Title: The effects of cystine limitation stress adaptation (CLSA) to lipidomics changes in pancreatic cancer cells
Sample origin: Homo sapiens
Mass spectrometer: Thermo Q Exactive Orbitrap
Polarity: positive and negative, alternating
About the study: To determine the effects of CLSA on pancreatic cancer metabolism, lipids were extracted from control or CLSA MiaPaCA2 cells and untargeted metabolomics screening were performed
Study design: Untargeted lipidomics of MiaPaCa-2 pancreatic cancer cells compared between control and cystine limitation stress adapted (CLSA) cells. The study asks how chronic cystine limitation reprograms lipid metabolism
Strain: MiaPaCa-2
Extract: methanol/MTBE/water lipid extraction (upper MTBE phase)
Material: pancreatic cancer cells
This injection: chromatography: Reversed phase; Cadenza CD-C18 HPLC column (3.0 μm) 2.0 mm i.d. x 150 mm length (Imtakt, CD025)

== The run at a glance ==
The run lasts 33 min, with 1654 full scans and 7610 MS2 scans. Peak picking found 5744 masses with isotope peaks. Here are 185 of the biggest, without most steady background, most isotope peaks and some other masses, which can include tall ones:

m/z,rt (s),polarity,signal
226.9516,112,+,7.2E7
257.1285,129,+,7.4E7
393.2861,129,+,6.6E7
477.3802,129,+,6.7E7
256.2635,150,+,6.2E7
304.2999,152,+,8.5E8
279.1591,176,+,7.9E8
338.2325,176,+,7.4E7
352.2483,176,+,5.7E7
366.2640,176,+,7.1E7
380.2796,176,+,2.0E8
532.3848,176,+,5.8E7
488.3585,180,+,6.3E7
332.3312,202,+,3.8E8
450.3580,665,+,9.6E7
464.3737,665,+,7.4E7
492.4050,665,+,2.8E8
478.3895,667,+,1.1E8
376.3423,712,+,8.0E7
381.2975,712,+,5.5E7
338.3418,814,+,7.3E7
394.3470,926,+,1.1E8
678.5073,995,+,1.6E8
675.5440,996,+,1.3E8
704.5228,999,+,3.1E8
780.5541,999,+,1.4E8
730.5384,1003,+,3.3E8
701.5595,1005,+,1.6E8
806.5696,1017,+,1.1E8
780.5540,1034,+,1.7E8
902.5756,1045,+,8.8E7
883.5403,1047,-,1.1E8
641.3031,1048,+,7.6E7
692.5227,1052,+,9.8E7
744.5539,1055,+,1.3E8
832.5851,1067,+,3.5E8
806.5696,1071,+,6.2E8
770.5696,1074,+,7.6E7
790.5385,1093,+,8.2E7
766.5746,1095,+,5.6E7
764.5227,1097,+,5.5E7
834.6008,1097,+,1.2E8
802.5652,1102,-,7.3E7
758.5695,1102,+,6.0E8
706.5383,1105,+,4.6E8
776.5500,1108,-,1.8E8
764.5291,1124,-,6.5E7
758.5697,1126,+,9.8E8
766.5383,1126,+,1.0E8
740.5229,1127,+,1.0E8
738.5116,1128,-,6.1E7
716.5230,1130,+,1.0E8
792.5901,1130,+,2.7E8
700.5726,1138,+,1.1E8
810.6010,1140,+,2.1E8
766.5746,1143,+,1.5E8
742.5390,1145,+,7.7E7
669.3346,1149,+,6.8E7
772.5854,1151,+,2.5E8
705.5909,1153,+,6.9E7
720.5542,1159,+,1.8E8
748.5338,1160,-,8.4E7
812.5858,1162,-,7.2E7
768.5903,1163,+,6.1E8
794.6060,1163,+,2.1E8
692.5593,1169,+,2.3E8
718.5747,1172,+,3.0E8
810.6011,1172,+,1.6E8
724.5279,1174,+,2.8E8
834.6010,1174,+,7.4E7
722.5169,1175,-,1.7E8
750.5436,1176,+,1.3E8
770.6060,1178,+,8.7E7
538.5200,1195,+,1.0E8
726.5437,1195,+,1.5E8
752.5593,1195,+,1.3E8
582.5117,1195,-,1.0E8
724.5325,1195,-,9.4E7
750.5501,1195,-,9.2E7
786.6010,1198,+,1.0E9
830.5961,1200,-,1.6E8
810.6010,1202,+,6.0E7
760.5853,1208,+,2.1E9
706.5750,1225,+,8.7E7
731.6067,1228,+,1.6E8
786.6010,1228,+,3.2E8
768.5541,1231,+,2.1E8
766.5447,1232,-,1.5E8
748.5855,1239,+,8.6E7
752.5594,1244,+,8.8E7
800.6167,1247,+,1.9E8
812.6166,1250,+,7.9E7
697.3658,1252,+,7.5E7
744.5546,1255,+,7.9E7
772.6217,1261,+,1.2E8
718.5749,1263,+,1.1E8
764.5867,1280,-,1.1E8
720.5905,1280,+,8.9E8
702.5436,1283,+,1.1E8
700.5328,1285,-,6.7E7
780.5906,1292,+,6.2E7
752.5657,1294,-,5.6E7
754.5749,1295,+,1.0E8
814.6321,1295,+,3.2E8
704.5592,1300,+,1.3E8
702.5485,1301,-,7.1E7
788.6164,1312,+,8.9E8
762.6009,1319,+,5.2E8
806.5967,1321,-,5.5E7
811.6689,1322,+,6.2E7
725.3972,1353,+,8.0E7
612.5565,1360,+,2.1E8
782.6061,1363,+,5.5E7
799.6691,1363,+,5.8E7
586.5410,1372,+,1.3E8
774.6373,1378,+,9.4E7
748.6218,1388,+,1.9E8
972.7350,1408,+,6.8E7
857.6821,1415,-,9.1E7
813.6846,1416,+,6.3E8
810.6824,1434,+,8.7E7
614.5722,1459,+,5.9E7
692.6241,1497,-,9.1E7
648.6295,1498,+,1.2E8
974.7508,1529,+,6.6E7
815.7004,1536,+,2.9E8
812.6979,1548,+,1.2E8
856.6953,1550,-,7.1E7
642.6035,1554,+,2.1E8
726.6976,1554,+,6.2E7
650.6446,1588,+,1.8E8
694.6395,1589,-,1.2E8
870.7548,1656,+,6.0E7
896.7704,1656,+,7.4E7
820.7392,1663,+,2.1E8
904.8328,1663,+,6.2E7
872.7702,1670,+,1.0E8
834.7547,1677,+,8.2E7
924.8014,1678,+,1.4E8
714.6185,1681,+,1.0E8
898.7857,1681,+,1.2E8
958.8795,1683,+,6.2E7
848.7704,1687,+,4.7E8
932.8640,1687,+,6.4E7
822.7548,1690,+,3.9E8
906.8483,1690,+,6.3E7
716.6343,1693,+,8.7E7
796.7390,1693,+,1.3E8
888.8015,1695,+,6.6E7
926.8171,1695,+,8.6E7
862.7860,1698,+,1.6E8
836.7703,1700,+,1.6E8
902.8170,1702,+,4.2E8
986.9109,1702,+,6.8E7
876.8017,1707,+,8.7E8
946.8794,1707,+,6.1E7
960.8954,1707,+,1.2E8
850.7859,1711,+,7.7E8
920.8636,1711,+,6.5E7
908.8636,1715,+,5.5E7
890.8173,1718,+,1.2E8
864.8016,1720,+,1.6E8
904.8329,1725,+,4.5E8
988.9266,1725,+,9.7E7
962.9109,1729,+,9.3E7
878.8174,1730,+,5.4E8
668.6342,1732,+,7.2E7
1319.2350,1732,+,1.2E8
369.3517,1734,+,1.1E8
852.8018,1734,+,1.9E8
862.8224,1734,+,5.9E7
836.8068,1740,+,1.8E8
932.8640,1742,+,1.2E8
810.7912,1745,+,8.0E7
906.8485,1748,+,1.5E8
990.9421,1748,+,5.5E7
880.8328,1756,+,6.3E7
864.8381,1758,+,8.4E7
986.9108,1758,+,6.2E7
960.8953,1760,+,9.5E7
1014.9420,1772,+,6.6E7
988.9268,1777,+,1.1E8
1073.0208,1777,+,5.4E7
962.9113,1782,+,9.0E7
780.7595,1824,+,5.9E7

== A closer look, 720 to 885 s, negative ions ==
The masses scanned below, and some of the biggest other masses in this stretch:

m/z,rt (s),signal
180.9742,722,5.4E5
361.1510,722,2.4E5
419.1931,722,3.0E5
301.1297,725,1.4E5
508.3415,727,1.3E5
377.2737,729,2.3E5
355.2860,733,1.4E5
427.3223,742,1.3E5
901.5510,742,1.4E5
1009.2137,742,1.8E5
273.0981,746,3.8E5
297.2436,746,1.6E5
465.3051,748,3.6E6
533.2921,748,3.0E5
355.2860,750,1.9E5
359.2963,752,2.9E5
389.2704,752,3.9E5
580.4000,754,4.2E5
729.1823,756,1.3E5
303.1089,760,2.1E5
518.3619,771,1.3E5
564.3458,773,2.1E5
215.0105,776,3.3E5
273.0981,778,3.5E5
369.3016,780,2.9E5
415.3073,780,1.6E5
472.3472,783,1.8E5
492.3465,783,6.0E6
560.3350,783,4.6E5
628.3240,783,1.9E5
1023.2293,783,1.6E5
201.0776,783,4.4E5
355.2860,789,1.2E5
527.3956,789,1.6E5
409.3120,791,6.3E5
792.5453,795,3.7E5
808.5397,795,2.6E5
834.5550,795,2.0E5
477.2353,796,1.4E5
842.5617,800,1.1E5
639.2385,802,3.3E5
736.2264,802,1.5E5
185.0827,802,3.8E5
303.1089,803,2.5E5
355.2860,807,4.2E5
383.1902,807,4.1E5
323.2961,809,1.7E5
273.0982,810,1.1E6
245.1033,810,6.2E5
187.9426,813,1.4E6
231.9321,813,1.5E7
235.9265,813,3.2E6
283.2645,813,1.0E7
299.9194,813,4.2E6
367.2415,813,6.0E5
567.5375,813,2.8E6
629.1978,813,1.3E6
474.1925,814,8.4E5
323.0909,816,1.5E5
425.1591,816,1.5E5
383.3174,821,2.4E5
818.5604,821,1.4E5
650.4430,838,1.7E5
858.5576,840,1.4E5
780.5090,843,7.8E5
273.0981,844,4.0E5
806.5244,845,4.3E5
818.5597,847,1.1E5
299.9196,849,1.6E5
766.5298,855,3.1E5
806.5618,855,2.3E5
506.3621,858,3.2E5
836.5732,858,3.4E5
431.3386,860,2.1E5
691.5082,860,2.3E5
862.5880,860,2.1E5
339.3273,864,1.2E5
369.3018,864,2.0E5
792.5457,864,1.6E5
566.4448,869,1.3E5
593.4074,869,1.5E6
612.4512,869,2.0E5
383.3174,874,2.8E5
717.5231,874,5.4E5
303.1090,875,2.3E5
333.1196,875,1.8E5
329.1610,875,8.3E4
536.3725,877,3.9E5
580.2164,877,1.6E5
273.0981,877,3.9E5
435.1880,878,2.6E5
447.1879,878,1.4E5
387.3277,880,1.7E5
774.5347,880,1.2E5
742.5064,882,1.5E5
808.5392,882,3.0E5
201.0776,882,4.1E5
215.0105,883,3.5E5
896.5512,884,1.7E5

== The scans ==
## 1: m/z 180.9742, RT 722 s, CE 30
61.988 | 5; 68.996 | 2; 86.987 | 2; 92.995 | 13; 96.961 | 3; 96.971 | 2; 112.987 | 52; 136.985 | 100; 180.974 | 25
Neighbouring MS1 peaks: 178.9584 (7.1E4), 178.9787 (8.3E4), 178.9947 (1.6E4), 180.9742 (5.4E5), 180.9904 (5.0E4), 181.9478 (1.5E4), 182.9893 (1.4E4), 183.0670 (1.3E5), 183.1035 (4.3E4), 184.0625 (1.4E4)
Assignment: Likely inorganic or metal-containing ion.

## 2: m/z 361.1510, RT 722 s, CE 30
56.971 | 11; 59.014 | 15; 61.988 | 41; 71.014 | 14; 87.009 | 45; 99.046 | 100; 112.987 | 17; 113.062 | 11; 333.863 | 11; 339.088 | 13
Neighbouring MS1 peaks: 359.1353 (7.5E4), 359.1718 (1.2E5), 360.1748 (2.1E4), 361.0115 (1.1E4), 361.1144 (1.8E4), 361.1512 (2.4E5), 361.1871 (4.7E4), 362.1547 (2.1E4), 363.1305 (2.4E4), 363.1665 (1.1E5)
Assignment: Tentative composition C16H25O9-. This scan alone may not settle the call.
Fragment ions:
  m/z 59.014 C2H3O2-
  m/z 71.014 C3H3O2-
  m/z 87.009 C3H3O3-
  m/z 99.046 C5H7O2-
  m/z 113.062 C6H9O2-

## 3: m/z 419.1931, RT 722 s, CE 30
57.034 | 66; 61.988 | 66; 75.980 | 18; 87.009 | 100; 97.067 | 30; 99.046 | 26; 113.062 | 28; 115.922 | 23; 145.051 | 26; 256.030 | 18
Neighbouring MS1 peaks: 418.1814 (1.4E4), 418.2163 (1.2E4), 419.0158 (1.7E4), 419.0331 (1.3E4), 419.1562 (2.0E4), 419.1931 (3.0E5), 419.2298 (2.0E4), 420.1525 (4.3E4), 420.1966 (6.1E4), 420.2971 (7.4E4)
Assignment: Likely magnesium adduct ion: MgC18H34NO6Cl-.

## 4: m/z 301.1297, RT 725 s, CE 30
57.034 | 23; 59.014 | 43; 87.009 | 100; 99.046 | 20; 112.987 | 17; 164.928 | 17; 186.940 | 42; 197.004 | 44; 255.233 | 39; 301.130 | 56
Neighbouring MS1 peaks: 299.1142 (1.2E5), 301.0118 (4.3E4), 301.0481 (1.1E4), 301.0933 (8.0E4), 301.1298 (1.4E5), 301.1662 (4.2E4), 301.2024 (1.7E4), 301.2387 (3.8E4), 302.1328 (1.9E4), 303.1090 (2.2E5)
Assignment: Tentative composition C14H21O7-. The spectrum may be mixed.

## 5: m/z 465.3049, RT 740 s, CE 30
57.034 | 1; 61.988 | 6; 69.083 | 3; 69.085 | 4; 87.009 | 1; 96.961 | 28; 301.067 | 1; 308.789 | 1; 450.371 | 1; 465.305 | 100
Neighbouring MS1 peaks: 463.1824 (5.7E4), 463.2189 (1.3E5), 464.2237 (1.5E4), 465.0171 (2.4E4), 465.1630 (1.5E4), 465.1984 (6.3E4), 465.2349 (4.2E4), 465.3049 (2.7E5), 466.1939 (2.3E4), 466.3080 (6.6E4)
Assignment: Composition C27H45O4S-; not identified further. Class: Steroids and steroid derivatives.
Fragment ions:
  m/z 87.009 C3H3O3-
  m/z 96.961 HO4S-
  m/z 465.305 C27H45O4S- (precursor)

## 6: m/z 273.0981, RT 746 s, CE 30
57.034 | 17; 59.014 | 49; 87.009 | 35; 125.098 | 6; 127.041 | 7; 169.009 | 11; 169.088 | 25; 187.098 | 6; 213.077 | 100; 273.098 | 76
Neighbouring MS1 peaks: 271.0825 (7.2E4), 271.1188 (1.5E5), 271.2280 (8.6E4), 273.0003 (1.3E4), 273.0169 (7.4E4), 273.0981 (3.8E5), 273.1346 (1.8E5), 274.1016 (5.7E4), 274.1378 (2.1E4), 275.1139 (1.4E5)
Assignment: Composition C12H17O7-; not identified further.
Fragment ions:
  m/z 57.034 C3H5O-
  m/z 59.014 C2H3O2-
  m/z 87.009 C3H3O3-
  m/z 125.098 C8H13O-
  m/z 127.041 C6H7O3-
  m/z 169.088 C9H13O3-
  m/z 187.098 C9H15O4- (C3H2O3 lost)
  m/z 213.077 C10H13O5- (C2H4O2 lost)
  m/z 273.098 C12H17O7- (precursor)

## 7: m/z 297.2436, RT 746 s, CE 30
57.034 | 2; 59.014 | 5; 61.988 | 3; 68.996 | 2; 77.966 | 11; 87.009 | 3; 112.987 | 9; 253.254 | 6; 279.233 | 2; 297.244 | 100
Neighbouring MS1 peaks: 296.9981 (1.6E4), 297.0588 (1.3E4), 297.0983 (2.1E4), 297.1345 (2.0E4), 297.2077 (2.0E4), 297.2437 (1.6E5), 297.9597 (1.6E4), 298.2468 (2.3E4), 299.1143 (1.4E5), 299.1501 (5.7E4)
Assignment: Composition C18H33O3-; not identified further.

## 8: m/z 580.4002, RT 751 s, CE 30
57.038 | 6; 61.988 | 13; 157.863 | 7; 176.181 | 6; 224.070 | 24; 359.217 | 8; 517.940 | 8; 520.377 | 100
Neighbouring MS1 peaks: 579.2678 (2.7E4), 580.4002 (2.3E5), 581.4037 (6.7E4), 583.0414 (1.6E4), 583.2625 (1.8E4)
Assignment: Ranked ion formulas (unconfirmed): C29H59NO8P- 0.73. Under C29H59NO8P-: fragments: 520.377 C27H55NO6P-, 224.070 C7H15NO5P-. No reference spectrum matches.

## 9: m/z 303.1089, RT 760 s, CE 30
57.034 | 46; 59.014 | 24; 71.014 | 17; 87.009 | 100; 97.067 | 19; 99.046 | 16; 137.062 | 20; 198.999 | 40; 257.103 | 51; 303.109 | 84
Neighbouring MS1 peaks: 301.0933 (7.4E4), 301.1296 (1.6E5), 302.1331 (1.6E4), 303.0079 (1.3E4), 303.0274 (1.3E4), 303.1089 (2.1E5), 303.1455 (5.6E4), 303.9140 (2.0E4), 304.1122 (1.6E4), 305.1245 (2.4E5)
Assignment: Composition C13H19O8-; not identified further.
Fragment ions:
  m/z 57.034 C3H5O-
  m/z 59.014 C2H3O2-
  m/z 71.014 C3H3O2-
  m/z 87.009 C3H3O3-
  m/z 97.067 C6H9O-
  m/z 99.046 C5H7O2-
  m/z 137.062 C8H9O2-
  m/z 257.103 C12H17O6- (CH2O2 lost)
  m/z 303.109 C13H19O8- (precursor)

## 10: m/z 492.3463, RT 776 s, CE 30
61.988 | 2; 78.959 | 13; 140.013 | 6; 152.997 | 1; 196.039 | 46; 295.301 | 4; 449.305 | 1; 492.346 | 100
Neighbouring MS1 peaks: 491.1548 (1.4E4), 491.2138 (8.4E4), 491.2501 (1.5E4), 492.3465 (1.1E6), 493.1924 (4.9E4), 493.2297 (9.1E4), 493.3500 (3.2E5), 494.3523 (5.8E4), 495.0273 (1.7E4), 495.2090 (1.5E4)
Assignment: Composition C25H51NO6P-; not identified further.
Fragment ions:
  m/z 78.959 O3P-
  m/z 140.013 C2H7NO4P-
  m/z 196.039 C5H11NO5P-
  m/z 295.301 C20H39O-
  m/z 492.346 C25H51NO6P- (precursor)

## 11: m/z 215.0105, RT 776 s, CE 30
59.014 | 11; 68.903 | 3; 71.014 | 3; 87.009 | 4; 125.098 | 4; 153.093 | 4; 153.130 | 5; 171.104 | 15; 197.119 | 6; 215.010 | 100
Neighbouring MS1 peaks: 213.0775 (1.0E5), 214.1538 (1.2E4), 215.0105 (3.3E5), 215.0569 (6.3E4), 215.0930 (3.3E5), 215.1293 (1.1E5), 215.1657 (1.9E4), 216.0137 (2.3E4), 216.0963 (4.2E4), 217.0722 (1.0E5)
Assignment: Small ions: 87.009 C3H3O3-, 71.014 C3H3O2-, 59.014 C2H3O2-. Formula: undetermined. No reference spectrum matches. The spectrum may be mixed.

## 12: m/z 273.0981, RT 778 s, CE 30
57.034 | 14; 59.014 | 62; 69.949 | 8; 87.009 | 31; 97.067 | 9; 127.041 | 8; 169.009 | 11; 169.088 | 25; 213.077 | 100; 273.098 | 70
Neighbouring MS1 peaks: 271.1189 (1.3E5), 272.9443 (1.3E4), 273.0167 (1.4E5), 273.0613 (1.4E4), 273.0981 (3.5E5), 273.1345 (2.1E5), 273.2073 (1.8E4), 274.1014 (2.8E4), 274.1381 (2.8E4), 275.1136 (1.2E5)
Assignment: Composition C12H17O7-; not identified further.
Fragment ions:
  m/z 57.034 C3H5O-
  m/z 59.014 C2H3O2-
  m/z 87.009 C3H3O3-
  m/z 97.067 C6H9O-
  m/z 169.088 C9H13O3-
  m/z 213.077 C10H13O5- (C2H4O2 lost)
  m/z 273.098 C12H17O7- (precursor)

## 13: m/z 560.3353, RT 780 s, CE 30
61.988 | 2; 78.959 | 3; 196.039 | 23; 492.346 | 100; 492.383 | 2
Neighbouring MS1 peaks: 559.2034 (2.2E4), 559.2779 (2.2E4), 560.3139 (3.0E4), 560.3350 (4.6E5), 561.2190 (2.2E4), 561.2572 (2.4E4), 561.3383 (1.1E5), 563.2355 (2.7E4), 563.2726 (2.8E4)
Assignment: Formula C28H52NO8P ([M-H]-), rings plus double bonds: 4. No structure assigned.
Fragment ions:
  m/z 196.039 C5H11NO5P-

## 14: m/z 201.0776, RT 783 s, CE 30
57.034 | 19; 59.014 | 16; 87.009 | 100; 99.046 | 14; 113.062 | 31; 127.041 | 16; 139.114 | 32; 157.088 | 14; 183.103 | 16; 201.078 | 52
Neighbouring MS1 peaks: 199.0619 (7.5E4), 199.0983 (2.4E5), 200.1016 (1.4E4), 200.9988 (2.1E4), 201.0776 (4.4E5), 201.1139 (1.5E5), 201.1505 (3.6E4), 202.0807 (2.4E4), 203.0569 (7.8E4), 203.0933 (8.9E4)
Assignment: Tentative composition C9H13O5-.
Fragment ions:
  m/z 57.034 C3H5O-
  m/z 59.014 C2H3O2-
  m/z 87.009 C3H3O3-
  m/z 99.046 C5H7O2-
  m/z 127.041 C6H7O3- (C3H6O2 lost)
  m/z 157.088 C8H13O3- (CO2 lost)
  m/z 201.078 C9H13O5- (precursor)

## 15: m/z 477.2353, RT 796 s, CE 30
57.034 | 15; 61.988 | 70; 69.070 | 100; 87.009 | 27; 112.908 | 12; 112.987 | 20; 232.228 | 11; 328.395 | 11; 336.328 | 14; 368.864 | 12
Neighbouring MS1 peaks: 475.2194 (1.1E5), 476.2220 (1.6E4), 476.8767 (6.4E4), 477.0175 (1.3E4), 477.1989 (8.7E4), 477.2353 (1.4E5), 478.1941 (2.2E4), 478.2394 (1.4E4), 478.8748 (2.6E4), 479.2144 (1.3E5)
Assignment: Small ions: 87.009 C3H3O3-, 57.034 C3H5O-. Formula: undetermined. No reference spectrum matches. The spectrum may be mixed.

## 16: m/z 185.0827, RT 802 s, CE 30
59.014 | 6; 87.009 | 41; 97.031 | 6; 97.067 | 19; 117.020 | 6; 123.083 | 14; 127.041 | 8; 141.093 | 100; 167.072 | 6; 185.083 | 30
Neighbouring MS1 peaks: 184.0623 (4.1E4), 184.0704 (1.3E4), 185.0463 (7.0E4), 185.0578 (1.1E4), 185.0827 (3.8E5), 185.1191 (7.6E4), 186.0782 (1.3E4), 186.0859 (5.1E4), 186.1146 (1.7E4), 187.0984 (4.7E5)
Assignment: Likely formula C9H14O4 ([M-H]-, ion C9H13O4-).
Fragment ions:
  m/z 59.014 C2H3O2-
  m/z 87.009 C3H3O3- (C6H10O lost)
  m/z 97.031 C5H5O2- (C4H8O2 lost)
  m/z 97.067 C6H9O- (C3H4O3 lost)
  m/z 141.093 C8H13O2- (CO2 lost)
  m/z 167.072 C9H11O3- (H2O lost)
  m/z 185.083 C9H13O4- (precursor)

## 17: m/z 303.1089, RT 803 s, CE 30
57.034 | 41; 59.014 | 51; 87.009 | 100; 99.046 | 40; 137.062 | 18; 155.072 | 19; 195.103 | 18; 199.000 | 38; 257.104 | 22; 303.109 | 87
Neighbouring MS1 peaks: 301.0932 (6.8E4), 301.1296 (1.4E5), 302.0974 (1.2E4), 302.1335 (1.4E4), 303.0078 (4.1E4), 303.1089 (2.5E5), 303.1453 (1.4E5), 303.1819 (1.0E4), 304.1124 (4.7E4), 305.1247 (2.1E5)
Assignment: Composition C13H19O8-; not identified further.
Fragment ions:
  m/z 57.034 C3H5O-
  m/z 59.014 C2H3O2-
  m/z 87.009 C3H3O3-
  m/z 99.046 C5H7O2-
  m/z 137.062 C8H9O2-
  m/z 155.072 C8H11O3-
  m/z 195.103 C11H15O3-
  m/z 257.104 C12H17O6- (CH2O2 lost)
  m/z 303.109 C13H19O8- (precursor)

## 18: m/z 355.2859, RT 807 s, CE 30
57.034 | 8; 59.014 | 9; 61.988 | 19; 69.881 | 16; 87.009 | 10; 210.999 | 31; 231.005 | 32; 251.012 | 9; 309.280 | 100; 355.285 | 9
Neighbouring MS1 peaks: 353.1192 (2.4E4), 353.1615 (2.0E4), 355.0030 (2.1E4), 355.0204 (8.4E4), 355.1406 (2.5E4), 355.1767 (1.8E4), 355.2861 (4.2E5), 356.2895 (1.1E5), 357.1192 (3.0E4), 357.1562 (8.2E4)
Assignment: Composition C21H39O4-; not identified further.
Fragment ions:
  m/z 57.034 C3H5O-
  m/z 59.014 C2H3O2-
  m/z 87.009 C3H3O3-
  m/z 309.280 C20H37O2- (CH2O2 lost)
  m/z 355.285 C21H39O4- (precursor)

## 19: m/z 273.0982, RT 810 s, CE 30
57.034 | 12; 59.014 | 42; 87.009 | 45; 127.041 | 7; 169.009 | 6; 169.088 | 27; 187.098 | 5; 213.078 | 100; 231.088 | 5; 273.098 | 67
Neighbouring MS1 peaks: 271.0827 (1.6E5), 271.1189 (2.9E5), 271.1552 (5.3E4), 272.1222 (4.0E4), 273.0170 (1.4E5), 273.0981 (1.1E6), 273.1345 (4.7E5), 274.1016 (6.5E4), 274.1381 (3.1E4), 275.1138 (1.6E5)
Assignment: Composition C12H17O7-; not identified further.
Fragment ions:
  m/z 57.034 C3H5O-
  m/z 59.014 C2H3O2-
  m/z 87.009 C3H3O3-
  m/z 127.041 C6H7O3-
  m/z 169.088 C9H13O3-
  m/z 187.098 C9H15O4- (C3H2O3 lost)
  m/z 213.078 C10H13O5- (C2H4O2 lost)
  m/z 231.088 C10H15O6- (C2H2O lost)
  m/z 273.098 C12H17O7- (precursor)

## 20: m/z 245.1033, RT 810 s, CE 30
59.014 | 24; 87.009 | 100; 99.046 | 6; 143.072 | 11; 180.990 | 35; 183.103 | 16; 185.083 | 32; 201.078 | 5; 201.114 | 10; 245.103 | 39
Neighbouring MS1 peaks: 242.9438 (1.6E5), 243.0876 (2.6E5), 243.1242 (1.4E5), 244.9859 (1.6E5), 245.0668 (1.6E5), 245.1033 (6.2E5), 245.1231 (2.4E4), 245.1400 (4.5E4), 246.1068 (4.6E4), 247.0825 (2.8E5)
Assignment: Composition C11H17O6-; not identified further.
Fragment ions:
  m/z 59.014 C2H3O2-
  m/z 87.009 C3H3O3-
  m/z 143.072 C7H11O3-
  m/z 183.103 C10H15O3- (CH2O3 lost)
  m/z 185.083 C9H13O4- (C2H4O2 lost)
  m/z 201.078 C9H13O5- (C2H4O lost)
  m/z 201.114 C10H17O4- (CO2 lost)
  m/z 245.103 C11H17O6- (precursor)

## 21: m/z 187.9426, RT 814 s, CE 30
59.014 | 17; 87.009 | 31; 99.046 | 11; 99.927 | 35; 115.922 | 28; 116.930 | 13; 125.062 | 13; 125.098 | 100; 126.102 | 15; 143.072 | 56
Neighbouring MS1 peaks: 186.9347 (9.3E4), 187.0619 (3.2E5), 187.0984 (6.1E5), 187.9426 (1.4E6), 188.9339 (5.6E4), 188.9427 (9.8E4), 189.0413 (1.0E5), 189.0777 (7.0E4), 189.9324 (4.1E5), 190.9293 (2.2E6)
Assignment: Formula: undetermined. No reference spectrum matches.

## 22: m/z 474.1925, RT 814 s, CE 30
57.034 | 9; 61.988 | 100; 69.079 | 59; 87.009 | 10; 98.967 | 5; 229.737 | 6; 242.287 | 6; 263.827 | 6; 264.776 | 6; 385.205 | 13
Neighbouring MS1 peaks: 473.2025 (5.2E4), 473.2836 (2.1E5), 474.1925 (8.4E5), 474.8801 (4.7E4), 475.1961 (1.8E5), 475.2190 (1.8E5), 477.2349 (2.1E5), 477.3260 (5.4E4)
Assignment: Small ions: 87.009 C3H3O3-, 57.034 C3H5O-. Formula: undetermined. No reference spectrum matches.

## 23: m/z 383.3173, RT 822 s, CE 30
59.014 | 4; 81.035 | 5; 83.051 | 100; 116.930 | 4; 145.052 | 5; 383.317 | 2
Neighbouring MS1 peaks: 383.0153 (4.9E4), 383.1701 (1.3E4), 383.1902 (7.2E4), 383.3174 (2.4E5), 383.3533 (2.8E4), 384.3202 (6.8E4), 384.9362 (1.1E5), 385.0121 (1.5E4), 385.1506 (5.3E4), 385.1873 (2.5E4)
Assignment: Likely formula C23H44O4 ([M-H]-, ion C23H43O4-).
Fragment ions:
  m/z 81.035 C5H5O-
  m/z 83.051 C5H7O-
  m/z 145.052 C6H9O4-
  m/z 383.317 C23H43O4- (precursor)
Possible structures for C23H44O4 [M-H]- (probability):
  6-heptadecoxy-6-oxohexanoic acid, CCCCCCCCCCCCCCCCCOC(=O)CCCCC(=O)O: 12%
  6-O-decyl 1-O-heptyl hexanedioate, CCCCCCCCCCOC(=O)CCCCC(=O)OCCCCCCC: 3%
  none of these: 85%

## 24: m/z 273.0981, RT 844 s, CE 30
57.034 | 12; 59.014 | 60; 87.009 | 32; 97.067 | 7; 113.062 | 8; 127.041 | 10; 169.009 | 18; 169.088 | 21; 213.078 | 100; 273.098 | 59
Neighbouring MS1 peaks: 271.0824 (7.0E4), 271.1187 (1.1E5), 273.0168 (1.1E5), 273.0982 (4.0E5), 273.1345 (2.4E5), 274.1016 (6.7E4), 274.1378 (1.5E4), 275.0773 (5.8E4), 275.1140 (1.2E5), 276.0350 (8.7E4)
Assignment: Composition C12H17O7-; not identified further.
Fragment ions:
  m/z 57.034 C3H5O-
  m/z 59.014 C2H3O2-
  m/z 87.009 C3H3O3-
  m/z 97.067 C6H9O-
  m/z 113.062 C6H9O2-
  m/z 127.041 C6H7O3-
  m/z 169.088 C9H13O3-
  m/z 213.078 C10H13O5- (C2H4O2 lost)
  m/z 273.098 C12H17O7- (precursor)

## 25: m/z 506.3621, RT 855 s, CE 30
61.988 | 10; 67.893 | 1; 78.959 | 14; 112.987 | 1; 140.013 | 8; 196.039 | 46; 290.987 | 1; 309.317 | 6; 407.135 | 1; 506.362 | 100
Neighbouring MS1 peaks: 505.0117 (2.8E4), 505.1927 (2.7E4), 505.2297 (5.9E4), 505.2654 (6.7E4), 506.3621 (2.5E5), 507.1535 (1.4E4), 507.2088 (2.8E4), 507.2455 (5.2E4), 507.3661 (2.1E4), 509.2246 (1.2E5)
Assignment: Composition C26H53NO6P-; not identified further.
Fragment ions:
  m/z 78.959 O3P-
  m/z 140.013 C2H7NO4P-
  m/z 196.039 C5H11NO5P-
  m/z 309.317 C21H41O-
  m/z 506.362 C26H53NO6P- (precursor)

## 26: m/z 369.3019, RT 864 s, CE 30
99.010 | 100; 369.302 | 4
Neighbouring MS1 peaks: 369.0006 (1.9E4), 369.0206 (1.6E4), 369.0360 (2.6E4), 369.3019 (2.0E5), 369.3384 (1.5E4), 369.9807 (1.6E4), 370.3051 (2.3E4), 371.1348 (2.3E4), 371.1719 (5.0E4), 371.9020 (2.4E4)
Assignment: Likely formula C22H42O4 ([M-H]-, ion C22H41O4-). Class: Fatty Acyls.
Fragment ions:
  m/z 99.010 C4H3O3-
  m/z 369.302 C22H41O4- (precursor)
Possible structures for C22H42O4 [M-H]- (probability):
  4-octadecoxy-4-oxobutanoic acid, CCCCCCCCCCCCCCCCCCOC(=O)CCC(=O)O: 45%
  4-(16-methylheptadecoxy)-4-oxobutanoic acid, CC(C)CCCCCCCCCCCCCCCOC(=O)CCC(=O)O: 10%
  4-octadecan-9-yloxy-4-oxobutanoic acid, CCCCCCCCCC(CCCCCCCC)OC(=O)CCC(=O)O: 4%
  none of these: 41%

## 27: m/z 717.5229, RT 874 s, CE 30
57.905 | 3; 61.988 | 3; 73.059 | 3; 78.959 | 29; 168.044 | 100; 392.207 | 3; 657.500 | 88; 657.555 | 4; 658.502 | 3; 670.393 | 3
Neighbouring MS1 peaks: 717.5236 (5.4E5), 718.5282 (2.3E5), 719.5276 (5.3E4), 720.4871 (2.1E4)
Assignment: Lipid: SM 32:2;O2 (C37H73N2O6P, [M+HCOO]-).
Fragment ions:
  m/z 78.959 O3P-
  m/z 168.044 C4H11NO4P-
  m/z 657.500 C36H70N2O6P- (C2H4O2 lost)

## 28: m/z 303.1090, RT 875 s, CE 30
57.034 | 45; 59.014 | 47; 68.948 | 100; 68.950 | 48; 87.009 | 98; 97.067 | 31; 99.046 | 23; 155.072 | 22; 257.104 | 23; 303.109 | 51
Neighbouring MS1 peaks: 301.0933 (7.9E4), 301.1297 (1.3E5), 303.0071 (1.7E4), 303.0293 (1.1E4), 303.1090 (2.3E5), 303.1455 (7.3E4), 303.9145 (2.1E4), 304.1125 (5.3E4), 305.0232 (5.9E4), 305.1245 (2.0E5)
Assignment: Tentative composition C13H19O8-.
Fragment ions:
  m/z 57.034 C3H5O-
  m/z 59.014 C2H3O2-
  m/z 87.009 C3H3O3-
  m/z 99.046 C5H7O2-
  m/z 155.072 C8H11O3-
  m/z 257.104 C12H17O6- (CH2O2 lost)
  m/z 303.109 C13H19O8- (precursor)

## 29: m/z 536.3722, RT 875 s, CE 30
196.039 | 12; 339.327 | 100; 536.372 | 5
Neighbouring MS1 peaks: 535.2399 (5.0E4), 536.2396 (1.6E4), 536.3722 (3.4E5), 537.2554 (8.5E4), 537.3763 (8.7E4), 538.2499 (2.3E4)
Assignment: lysophosphatidylethanolamine; LPE 22:0; C27H56NO7P; [M-H]-.
Fragment ions:
  m/z 196.039 C5H11NO5P-
  m/z 339.327 C22H43O2-
  m/z 536.372 C27H55NO7P- (precursor)

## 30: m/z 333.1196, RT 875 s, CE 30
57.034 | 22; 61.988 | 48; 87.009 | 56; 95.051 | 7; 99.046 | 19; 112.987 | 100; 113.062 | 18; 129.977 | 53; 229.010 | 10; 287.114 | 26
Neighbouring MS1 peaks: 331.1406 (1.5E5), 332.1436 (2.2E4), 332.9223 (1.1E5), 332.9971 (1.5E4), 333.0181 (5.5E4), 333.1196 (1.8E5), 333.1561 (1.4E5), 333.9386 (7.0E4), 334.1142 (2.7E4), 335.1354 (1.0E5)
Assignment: Composition C14H21O9-; not identified further. Another ion of the same compound would help confirm this. The spectrum may be mixed.

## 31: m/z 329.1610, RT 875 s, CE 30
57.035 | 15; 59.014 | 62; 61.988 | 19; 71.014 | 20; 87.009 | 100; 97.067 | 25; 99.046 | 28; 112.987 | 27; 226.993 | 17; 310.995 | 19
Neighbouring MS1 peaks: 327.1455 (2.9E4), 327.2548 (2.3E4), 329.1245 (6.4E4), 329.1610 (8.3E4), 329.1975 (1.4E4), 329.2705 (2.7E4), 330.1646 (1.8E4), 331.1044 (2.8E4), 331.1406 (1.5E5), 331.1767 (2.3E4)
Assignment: Tentative composition C16H25O7-. The spectrum may be mixed.
Fragment ions:
  m/z 57.035 C3H5O-
  m/z 59.014 C2H3O2-
  m/z 71.014 C3H3O2-
  m/z 87.009 C3H3O3-
  m/z 97.067 C6H9O-
  m/z 99.046 C5H7O2-

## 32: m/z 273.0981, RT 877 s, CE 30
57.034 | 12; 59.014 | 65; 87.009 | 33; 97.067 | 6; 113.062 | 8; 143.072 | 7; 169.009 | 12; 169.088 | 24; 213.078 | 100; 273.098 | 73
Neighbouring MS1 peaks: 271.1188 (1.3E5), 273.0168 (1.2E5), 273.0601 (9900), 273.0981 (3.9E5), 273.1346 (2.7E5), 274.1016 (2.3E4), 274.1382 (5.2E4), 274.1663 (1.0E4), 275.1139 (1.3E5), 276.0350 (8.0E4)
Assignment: Composition C12H17O7-; not identified further.
Fragment ions:
  m/z 57.034 C3H5O-
  m/z 59.014 C2H3O2-
  m/z 87.009 C3H3O3-
  m/z 97.067 C6H9O-
  m/z 143.072 C7H11O3-
  m/z 169.088 C9H13O3-
  m/z 213.078 C10H13O5- (C2H4O2 lost)
  m/z 273.098 C12H17O7- (precursor)

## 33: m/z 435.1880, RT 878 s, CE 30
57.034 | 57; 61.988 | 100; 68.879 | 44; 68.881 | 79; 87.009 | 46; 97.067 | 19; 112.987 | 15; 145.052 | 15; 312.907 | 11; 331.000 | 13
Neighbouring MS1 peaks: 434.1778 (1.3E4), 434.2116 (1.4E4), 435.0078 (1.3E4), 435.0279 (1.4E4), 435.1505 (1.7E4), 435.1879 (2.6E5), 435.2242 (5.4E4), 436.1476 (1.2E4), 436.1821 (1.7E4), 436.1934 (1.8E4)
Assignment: Small ions: 87.009 C3H3O3-, 57.034 C3H5O-. Formula: undetermined. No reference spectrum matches.

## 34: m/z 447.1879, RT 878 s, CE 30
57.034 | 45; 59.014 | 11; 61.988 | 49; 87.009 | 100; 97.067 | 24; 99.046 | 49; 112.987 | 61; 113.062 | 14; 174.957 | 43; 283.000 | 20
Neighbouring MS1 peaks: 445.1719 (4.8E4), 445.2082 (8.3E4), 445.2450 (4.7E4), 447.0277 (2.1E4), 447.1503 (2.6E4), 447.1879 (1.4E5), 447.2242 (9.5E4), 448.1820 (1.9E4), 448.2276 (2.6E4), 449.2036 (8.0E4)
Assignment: Small ions: 87.009 C3H3O3-, 59.014 C2H3O2-, 57.034 C3H5O-. Formula: undetermined. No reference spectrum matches. The spectrum may be mixed.

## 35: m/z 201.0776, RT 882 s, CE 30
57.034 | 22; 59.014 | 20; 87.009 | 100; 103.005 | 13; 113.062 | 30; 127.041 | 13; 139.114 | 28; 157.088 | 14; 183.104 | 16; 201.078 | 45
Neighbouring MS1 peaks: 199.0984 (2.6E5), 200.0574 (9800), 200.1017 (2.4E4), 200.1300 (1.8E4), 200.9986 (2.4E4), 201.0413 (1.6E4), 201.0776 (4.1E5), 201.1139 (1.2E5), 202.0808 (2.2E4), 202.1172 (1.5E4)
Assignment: Tentative composition C9H13O5-.
Fragment ions:
  m/z 57.034 C3H5O-
  m/z 59.014 C2H3O2-
  m/z 87.009 C3H3O3-
  m/z 157.088 C8H13O3- (CO2 lost)
  m/z 201.078 C9H13O5- (precursor)

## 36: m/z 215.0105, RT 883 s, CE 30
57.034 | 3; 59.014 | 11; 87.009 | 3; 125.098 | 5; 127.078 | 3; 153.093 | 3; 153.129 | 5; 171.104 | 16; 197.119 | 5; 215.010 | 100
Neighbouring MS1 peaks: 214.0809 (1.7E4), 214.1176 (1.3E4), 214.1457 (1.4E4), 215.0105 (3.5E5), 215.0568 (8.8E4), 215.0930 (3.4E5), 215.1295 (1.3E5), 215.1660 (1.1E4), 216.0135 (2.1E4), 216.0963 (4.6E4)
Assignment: Small ions: 87.009 C3H3O3-, 59.014 C2H3O2-, 57.034 C3H5O-. Formula: undetermined. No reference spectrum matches. The spectrum may be mixed.

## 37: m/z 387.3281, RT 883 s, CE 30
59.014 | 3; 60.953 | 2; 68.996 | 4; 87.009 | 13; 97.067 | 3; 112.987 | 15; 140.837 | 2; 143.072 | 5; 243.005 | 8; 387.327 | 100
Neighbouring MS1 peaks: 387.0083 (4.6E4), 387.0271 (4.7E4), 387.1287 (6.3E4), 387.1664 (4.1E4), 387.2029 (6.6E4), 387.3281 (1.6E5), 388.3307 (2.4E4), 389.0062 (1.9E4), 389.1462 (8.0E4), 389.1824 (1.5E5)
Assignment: Small ions: 143.072 C7H11O3-, 87.009 C3H3O3-, 59.014 C2H3O2-. Formula: undetermined. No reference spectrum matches. The spectrum may be mixed.

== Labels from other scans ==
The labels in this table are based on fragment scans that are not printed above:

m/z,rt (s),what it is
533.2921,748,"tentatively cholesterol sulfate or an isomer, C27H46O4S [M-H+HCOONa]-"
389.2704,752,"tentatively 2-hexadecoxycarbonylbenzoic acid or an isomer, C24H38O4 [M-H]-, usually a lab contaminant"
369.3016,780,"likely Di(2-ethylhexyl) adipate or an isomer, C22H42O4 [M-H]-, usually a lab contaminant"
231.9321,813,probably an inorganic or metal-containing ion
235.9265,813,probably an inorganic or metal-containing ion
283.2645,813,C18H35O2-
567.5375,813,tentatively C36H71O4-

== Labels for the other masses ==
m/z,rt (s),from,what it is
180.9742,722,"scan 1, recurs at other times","probably an inorganic or metal-containing ion (perhaps background, or a peak's tail)"
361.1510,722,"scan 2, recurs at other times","tentatively C16H25O9- (perhaps background, or a peak's tail)"
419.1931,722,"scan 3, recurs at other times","probably a magnesium adduct ion (perhaps background, or a peak's tail)"
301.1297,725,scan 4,tentatively C14H21O7- (the spectrum may be mixed)
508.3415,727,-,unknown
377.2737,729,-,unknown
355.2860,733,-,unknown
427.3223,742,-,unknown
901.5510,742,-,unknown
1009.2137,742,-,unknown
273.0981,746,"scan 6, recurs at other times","C12H17O7- (perhaps background, or a peak's tail)"
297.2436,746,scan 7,probably C18H33O3-
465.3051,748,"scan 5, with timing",probably [M-H]- of the molecule that gives 533.2921 (tentatively cholesterol sulfate or an isomer)
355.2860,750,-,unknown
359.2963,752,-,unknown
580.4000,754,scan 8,unknown
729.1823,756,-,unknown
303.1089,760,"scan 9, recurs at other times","C13H19O8- (perhaps background, or a peak's tail)"
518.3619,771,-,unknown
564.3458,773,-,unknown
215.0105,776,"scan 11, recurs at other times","unknown (perhaps background, or a peak's tail)"
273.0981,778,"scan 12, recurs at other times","C12H17O7- (perhaps background, or a peak's tail)"
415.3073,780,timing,"probably [M+HCOO]- of the molecule that gives 369.3016 (likely Di(2-ethylhexyl) adipate or an isomer), usually a lab contaminant"
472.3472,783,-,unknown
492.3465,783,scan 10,C25H51NO6P-
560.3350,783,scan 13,probably C28H52NO8P [M-H]-
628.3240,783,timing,probably [M-H+HCOONa]- of the molecule that gives 560.3350 (C28H52NO8P)
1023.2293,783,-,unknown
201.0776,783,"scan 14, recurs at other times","tentatively C9H13O5- (perhaps background, or a peak's tail)"
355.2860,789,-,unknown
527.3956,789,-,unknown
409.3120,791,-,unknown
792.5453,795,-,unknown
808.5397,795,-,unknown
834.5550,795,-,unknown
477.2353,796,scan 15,unknown
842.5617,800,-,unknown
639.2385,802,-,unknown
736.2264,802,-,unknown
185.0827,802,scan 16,probably C9H14O4 [M-H]-
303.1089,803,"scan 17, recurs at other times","C13H19O8- (perhaps background, or a peak's tail)"
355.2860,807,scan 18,C21H39O4-
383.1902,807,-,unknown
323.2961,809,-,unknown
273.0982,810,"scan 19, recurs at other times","C12H17O7- (perhaps background, or a peak's tail)"
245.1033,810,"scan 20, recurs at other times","C11H17O6- (perhaps background, or a peak's tail)"
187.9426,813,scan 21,unknown
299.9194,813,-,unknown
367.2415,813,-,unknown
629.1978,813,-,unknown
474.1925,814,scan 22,unknown
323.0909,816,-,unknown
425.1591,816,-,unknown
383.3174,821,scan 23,probably C23H44O4 [M-H]-
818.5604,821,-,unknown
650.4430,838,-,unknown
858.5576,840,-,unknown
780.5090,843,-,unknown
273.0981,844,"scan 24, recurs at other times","C12H17O7- (perhaps background, or a peak's tail)"
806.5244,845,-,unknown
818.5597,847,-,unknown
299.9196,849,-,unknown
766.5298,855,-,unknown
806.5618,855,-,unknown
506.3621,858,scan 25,C26H53NO6P-
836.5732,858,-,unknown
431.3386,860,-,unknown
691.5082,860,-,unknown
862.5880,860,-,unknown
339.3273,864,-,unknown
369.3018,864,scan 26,probably C22H42O4 [M-H]-
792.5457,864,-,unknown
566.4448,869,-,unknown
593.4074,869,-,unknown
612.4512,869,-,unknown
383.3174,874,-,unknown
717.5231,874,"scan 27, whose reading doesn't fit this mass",unknown
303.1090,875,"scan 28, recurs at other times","tentatively C13H19O8- (perhaps background, or a peak's tail)"
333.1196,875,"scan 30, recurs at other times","probably C14H21O9- (the spectrum may be mixed) (perhaps background, or a peak's tail)"
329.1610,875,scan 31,tentatively C16H25O7- (the spectrum may be mixed)
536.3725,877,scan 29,"LPE 22:0, C27H56NO7P [M-H]-"
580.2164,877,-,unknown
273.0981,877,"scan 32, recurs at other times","C12H17O7- (perhaps background, or a peak's tail)"
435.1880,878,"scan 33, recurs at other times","unknown (perhaps background, or a peak's tail)"
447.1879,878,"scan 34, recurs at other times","unknown (perhaps background, or a peak's tail)"
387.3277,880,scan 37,unknown
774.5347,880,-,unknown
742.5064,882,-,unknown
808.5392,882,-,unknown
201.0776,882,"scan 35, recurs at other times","tentatively C9H13O5- (perhaps background, or a peak's tail)"
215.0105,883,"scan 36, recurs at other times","unknown (perhaps background, or a peak's tail)"
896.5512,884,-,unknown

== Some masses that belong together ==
- At 748 s, 2 masses probably come from one molecule, tentatively cholesterol sulfate or an isomer (C27H46O4S): 533.2921 [M-H+HCOONa]- and 465.3051 [M-H]-.
- At 780 s, 2 masses probably come from one molecule, likely Di(2-ethylhexyl) adipate or an isomer (C22H42O4), usually a lab contaminant: 369.3016 [M-H]- and 415.3073 [M+HCOO]-.
- At 783 s, 2 masses probably come from one molecule, C28H52NO8P: 560.3350 [M-H]- and 628.3240 [M-H+HCOONa]-.